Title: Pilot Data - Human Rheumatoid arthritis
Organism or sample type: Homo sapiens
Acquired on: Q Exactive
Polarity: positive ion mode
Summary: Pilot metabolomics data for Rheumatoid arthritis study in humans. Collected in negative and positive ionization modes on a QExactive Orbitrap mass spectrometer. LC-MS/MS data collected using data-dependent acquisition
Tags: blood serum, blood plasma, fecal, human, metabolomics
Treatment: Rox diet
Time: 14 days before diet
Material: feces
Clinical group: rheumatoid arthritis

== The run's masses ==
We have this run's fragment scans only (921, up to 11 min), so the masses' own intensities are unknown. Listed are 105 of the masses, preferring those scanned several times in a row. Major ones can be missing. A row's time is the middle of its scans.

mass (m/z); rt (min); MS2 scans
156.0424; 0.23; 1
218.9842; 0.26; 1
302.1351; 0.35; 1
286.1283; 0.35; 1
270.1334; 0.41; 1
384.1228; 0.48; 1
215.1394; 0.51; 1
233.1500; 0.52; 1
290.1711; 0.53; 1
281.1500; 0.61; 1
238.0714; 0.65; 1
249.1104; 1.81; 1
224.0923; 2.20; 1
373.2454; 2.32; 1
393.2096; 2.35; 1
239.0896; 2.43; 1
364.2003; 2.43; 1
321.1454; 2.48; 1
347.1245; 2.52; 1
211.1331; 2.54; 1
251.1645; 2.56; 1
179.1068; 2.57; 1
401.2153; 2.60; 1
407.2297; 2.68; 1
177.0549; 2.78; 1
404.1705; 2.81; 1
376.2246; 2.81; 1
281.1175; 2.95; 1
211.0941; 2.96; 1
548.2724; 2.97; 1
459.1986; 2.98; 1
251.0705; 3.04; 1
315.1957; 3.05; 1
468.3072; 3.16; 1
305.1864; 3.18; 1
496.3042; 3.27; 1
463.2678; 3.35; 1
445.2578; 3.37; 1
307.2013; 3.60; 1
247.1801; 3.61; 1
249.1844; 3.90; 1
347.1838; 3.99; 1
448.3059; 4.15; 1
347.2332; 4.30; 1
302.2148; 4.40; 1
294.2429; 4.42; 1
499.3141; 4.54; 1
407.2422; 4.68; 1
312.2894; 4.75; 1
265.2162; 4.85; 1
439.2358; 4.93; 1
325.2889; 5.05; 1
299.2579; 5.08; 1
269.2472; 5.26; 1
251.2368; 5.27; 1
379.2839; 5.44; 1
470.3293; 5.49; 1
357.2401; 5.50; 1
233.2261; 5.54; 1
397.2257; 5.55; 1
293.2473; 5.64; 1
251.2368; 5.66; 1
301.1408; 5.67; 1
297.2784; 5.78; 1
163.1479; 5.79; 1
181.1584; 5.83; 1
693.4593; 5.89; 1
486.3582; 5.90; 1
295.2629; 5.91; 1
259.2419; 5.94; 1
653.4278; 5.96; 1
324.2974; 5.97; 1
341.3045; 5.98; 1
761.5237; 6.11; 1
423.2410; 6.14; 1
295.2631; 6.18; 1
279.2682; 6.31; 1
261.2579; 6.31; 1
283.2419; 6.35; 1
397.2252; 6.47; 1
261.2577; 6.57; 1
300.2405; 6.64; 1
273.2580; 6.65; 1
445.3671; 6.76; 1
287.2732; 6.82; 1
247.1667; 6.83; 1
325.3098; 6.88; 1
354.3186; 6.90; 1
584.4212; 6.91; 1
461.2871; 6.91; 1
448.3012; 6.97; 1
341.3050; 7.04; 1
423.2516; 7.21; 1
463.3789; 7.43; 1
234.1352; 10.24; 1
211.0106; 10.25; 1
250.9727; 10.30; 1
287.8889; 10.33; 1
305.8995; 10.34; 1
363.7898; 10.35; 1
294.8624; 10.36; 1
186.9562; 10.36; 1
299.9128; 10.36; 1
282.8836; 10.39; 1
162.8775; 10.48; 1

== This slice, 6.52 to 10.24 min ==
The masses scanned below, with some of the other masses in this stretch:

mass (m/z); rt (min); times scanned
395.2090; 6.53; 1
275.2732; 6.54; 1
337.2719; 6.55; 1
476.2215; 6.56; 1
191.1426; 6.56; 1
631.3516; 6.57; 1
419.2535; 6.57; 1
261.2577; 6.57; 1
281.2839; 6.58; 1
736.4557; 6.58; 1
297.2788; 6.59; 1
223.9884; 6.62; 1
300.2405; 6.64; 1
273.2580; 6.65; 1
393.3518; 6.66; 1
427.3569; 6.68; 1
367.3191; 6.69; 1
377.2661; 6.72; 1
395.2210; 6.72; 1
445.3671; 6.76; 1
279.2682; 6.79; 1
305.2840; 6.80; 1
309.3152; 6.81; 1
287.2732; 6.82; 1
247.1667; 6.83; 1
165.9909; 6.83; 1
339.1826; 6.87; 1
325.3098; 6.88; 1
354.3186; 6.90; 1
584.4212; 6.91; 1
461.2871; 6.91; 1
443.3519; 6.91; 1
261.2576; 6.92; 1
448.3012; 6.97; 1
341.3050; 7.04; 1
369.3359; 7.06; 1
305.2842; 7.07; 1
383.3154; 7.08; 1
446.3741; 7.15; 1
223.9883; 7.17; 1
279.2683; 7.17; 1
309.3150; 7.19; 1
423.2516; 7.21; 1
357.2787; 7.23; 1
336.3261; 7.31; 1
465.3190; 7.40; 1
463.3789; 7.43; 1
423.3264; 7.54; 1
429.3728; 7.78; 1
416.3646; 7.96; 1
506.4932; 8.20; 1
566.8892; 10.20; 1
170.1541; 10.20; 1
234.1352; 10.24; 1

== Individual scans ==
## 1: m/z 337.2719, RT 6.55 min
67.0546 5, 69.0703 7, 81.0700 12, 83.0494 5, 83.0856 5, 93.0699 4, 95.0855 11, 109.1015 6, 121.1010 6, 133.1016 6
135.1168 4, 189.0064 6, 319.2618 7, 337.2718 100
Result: Losses from the precursor: H2O to 319.2618. By mass alone: 135.1168 C10H15+, 133.1016 C10H13+, 121.1010 C9H13+, 109.1015 C8H13+, 95.0855 C7H11+, 93.0699 C7H9+, 83.0856 C6H11+, 83.0494 C5H7O+, 81.0700 C6H9+, 69.0703 C5H9+, 67.0546 C5H7+.

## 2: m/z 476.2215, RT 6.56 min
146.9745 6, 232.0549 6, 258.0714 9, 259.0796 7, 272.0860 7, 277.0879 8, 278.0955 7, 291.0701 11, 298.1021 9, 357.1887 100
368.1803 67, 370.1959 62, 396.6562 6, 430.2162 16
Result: Ranked ion formulas (unconfirmed): C24H34N3O5S+, score 0.55. If right, neutral C24H33N3O5S, [M+H]+. Assuming C24H34N3O5S+: fragments: 430.2162 C23H32N3O3S+, 370.1959 C21H28N3OS+, 357.1887 C22H29O2S+, 278.0955 C13H16N3O2S+, 272.0860 C14H14N3OS+, 259.0796 C15H15O2S+, 232.0549 C11H10N3OS+, 146.9745 C4H3O4S+. Losses from the precursor: CH2O2 to 430.2162.

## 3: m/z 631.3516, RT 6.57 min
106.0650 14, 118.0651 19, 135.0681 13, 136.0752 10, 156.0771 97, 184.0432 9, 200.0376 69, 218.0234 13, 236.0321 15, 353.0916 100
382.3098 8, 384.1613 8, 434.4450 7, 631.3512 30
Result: By mass alone: 156.0771 C6H10N3O2+, 118.0651 C8H8N+, 106.0650 C7H8N+.

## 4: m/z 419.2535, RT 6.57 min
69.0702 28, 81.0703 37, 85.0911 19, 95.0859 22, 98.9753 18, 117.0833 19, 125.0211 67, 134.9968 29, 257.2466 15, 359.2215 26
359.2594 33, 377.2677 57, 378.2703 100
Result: By mass alone: 95.0859 C7H11+, 81.0703 C6H9+, 69.0702 C5H9+.

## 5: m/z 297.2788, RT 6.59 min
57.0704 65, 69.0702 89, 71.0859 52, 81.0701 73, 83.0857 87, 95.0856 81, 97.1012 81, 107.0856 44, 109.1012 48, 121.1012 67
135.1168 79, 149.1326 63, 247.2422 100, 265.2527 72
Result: Tentatively the lipid FA 18:1 methyl ester (C19H36O2, [M+H]+). Estimated probability 0.65.
Peaks: 57.0704 C4H9+; 69.0702 C5H9+; 71.0859 C5H11+; 81.0701 C6H9+; 83.0857 C6H11+; 95.0856 C7H11+; 97.1012 C7H13+; 107.0856 C8H11+; 109.1012 C8H13+; 121.1012 C9H13+; 135.1168 C10H15+; 149.1326 C11H17+; 247.2422 C18H31+; 265.2527 C18H33O+ (CH4O lost)

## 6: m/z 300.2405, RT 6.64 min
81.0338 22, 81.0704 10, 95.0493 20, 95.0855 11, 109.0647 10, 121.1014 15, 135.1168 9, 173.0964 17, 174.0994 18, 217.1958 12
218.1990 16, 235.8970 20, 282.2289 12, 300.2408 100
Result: By mass alone: 135.1168 C10H15+, 121.1014 C9H13+, 95.0855 C7H11+, 95.0493 C6H7O+, 81.0704 C6H9+, 81.0338 C5H5O+.

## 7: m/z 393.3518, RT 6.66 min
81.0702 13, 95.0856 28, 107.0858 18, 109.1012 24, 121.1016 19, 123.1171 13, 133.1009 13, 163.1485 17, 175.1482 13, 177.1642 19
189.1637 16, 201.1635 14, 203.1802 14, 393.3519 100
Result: Best ion formula, uncertain: C29H45+. Estimated probability 0.86.
Peaks: 81.0702 C6H9+; 95.0856 C7H11+; 107.0858 C8H11+; 109.1012 C8H13+; 121.1016 C9H13+; 123.1171 C9H15+; 133.1009 C10H13+; 163.1485 C12H19+; 175.1482 C13H19+; 177.1642 C13H21+; 189.1637 C14H21+; 201.1635 C15H21+; 203.1802 C15H23+; 393.3519 precursor

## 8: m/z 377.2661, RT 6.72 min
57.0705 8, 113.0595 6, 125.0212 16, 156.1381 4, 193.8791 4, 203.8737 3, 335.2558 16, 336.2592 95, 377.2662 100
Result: Losses from the precursor: C2H2O to 335.2558. By mass alone: 113.0595 C6H9O2+.

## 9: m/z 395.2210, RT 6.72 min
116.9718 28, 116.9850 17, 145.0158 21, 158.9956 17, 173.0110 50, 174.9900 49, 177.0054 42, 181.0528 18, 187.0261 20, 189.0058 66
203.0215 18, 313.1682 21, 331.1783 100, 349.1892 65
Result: No confident match or formula.

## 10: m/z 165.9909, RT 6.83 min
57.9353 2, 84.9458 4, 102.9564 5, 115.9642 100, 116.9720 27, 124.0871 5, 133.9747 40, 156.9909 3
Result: Reads as inorganic or metal-containing ion. Estimated probability 0.80.

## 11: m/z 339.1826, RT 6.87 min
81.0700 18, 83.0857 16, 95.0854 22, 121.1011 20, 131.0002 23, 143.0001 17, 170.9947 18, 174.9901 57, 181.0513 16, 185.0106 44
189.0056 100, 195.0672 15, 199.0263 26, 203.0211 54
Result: By mass alone: 121.1011 C9H13+, 95.0854 C7H11+, 83.0857 C6H11+, 81.0700 C6H9+.

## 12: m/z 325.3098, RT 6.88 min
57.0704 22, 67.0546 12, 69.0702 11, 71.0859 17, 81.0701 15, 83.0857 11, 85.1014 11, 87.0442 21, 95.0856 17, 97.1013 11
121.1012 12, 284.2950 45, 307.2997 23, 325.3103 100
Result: Composition C21H41O2+; not identified further. Estimated probability 0.98.
Peaks: 57.0704 C4H9+; 67.0546 C5H7+; 69.0702 C5H9+; 71.0859 C5H11+; 81.0701 C6H9+; 83.0857 C6H11+; 85.1014 C6H13+; 87.0442 C4H7O2+; 95.0856 C7H11+; 97.1013 C7H13+; 121.1012 C9H13+; 307.2997 C21H39O+ (H2O lost); 325.3103 precursor

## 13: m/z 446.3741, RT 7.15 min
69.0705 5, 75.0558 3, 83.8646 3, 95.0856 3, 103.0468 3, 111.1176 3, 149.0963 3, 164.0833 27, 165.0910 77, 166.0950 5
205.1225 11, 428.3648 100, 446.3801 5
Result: C27H48N3O2+ fits the precursor's mass; [M+H]+ of C27H47N3O2. Structure not assigned.
Peaks: 69.0705 C5H9+; 164.0833 C10H12O2+•; 165.0910 C10H13O2+; 205.1225 C13H17O2+; 428.3648 C27H46N3O+ (H2O lost)

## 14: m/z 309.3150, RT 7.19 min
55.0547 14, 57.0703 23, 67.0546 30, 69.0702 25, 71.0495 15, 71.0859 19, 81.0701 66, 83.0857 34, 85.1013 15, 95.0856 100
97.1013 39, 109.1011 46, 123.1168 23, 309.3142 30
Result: Composition C21H41O+; not identified further. Estimated probability 0.99.
Peaks: 55.0547 C4H7+; 57.0703 C4H9+; 67.0546 C5H7+; 69.0702 C5H9+; 71.0495 C4H7O+; 71.0859 C5H11+; 81.0701 C6H9+; 83.0857 C6H11+; 85.1013 C6H13+; 95.0856 C7H11+; 97.1013 C7H13+; 109.1011 C8H13+; 123.1168 C9H15+; 309.3142 precursor

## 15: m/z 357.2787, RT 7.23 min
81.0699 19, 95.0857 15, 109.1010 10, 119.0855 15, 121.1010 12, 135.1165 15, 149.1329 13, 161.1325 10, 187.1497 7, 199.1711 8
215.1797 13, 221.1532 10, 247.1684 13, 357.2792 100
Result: Composition C24H37O2+; not identified further. Estimated probability 0.99. Likely class: Steroids and steroid derivatives.
Peaks: 81.0699 C6H9+; 95.0857 C7H11+; 109.1010 C8H13+; 119.0855 C9H11+; 121.1010 C9H13+; 135.1165 C10H15+; 149.1329 C11H17+; 161.1325 C12H17+; 215.1797 C16H23+; 221.1532 C14H21O2+; 247.1684 C16H23O2+; 357.2792 precursor

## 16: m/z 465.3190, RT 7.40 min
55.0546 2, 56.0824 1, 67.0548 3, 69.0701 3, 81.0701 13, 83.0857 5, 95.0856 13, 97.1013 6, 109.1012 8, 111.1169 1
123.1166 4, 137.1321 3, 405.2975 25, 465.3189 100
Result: C25H46NaO6+; most likely C25H46O6 as [M+Na]+. No structure assigned. Estimated probability 0.99.
Peaks: 55.0546 C4H7+; 67.0548 C5H7+; 69.0701 C5H9+; 81.0701 C6H9+; 83.0857 C6H11+; 95.0856 C7H11+; 97.1013 C7H13+; 109.1012 C8H13+; 111.1169 C8H15+; 123.1166 C9H15+; 137.1321 C10H17+; 405.2975 C23H42NaO4+ (C2H4O2 lost); 465.3189 precursor
Candidates for C25H46O6 [M+Na]+, with the chance of each: 9% CCCCCCCCCCCCCCCCC(OC(C)=O)C(COC(C)=O)OC(C)=O (in silico); 91% none of these

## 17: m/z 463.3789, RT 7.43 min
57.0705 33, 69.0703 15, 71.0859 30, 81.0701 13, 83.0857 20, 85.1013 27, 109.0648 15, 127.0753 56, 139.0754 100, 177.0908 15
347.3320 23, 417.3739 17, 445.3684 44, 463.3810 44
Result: Composition C29H51O4+; not identified further. Estimated probability 0.98.
Peaks: 57.0705 C4H9+; 69.0703 C5H9+; 71.0859 C5H11+; 81.0701 C6H9+; 83.0857 C6H11+; 85.1013 C6H13+; 109.0648 C7H9O+; 127.0753 C7H11O2+; 139.0754 C8H11O2+; 177.0908 C11H13O2+; 347.3320 C24H43O+; 417.3739 C28H49O2+ (CH2O2 lost); 445.3684 C29H49O3+ (H2O lost); 463.3810 precursor

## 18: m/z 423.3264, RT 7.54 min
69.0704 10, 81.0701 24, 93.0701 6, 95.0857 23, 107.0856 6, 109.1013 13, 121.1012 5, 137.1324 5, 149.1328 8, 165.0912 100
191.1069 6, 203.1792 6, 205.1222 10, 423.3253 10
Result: Composition C29H43O2+; not identified further. Estimated probability 1.00. Likely class: Prenol lipids.
Peaks: 69.0704 C5H9+; 81.0701 C6H9+; 93.0701 C7H9+; 95.0857 C7H11+; 107.0856 C8H11+; 109.1013 C8H13+; 121.1012 C9H13+; 137.1324 C10H17+; 149.1328 C11H17+; 165.0912 C10H13O2+; 191.1069 C12H15O2+; 203.1792 C15H23+; 205.1222 C13H17O2+; 423.3253 precursor
Candidates, with the chance of each: 22% CC(C)=CCCC(C)=CC=CC(C)=CCCC1(C)CCc2c(C)c(O)c(C)c(C)c2O1 as [M+H]+; 21% Vatiquinone, CC(C)=CCCC(C)=CCCC(C)=CCCC(C)(O)CCC1=C(C)C(=O)C(C)=C(C)C1=O as [M+H-H2O]+; 57% none of these

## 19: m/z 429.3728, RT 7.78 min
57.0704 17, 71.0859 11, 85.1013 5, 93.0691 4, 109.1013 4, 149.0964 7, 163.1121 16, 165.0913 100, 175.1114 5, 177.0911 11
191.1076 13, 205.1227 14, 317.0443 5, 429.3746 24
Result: Composition C29H49O2+; not identified further. Estimated probability 0.98. Likely class: Prenol lipids.
Peaks: 57.0704 C4H9+; 71.0859 C5H11+; 85.1013 C6H13+; 93.0691 C7H9+; 109.1013 C8H13+; 149.0964 C10H13O+; 163.1121 C11H15O+; 165.0913 C10H13O2+; 175.1114 C12H15O+; 177.0911 C11H13O2+; 191.1076 C12H15O2+; 205.1227 C13H17O2+; 429.3746 precursor

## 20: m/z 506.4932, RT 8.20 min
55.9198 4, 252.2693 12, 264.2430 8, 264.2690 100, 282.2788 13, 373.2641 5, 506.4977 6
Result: The fragments point to ceramide: Cer 18:1;O2/15:0, C33H65NO3, [M+H-H2O]+.
Peaks: 252.2693 C17H34N+; 264.2690 C18H34N+; 282.2788 C18H36NO+; 506.4977 precursor

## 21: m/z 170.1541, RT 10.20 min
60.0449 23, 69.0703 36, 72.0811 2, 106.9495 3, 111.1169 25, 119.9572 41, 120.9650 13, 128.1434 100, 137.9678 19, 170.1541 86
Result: Composition C10H20NO+; not identified further. Estimated probability 0.99.
Peaks: 60.0449 C2H6NO+; 69.0703 C5H9+; 111.1169 C8H15+ (C2H5NO lost); 128.1434 C8H18N+ (C2H2O lost); 170.1541 precursor

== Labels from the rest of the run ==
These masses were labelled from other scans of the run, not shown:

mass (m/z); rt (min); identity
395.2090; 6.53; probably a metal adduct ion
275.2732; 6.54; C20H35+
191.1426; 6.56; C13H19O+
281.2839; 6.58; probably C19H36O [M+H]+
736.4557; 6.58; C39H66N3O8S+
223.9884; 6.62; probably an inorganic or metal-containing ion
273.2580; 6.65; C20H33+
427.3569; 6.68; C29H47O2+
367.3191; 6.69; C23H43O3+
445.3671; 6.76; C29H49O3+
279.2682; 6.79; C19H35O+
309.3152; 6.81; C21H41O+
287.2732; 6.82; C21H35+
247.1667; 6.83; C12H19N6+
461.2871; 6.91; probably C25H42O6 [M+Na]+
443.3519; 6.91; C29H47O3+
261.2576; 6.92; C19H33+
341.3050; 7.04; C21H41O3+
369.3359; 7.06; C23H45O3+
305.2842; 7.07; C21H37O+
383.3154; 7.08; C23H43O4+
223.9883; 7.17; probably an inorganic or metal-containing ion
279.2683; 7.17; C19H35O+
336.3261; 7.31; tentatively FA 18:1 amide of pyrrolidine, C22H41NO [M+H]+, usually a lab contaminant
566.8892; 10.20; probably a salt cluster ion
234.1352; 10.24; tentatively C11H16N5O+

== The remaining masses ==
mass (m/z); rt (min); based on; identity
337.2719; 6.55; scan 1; unlabelled
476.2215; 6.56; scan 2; unlabelled
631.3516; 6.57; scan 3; unlabelled
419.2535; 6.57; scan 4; unlabelled
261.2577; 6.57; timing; probably [M+H-2H2O]+ of the molecule that gives 297.2788 (tentatively FA 18:1 methyl ester)
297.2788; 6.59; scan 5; tentatively FA 18:1 methyl ester, C19H36O2 [M+H]+
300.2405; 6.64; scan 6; unlabelled
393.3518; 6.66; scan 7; tentatively C29H45+
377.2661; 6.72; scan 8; unlabelled
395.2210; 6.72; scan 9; unlabelled
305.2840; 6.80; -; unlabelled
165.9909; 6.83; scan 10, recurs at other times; probably an inorganic or metal-containing ion (perhaps background, or a peak's tail)
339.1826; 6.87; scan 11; unlabelled
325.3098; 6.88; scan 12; C21H41O2+
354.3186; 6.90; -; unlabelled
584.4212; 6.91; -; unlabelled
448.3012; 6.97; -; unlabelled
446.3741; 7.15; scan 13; probably C27H47N3O2 [M+H]+
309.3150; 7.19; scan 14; C21H41O+
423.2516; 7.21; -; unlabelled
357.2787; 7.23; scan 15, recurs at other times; C24H37O2+ (perhaps background, or a peak's tail)
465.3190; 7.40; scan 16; probably C25H46O6 [M+Na]+
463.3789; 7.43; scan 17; C29H51O4+
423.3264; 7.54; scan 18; C29H43O2+
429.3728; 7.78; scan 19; C29H49O2+
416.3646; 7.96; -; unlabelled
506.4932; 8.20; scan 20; Cer 18:1;O2/15:0, C33H65NO3 [M+H-H2O]+
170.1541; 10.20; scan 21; C10H20NO+

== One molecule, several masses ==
- At 6.59 min, 2 masses probably come from one molecule, tentatively FA 18:1 methyl ester (C19H36O2): 297.2788 [M+H]+ and 261.2577 [M+H-2H2O]+.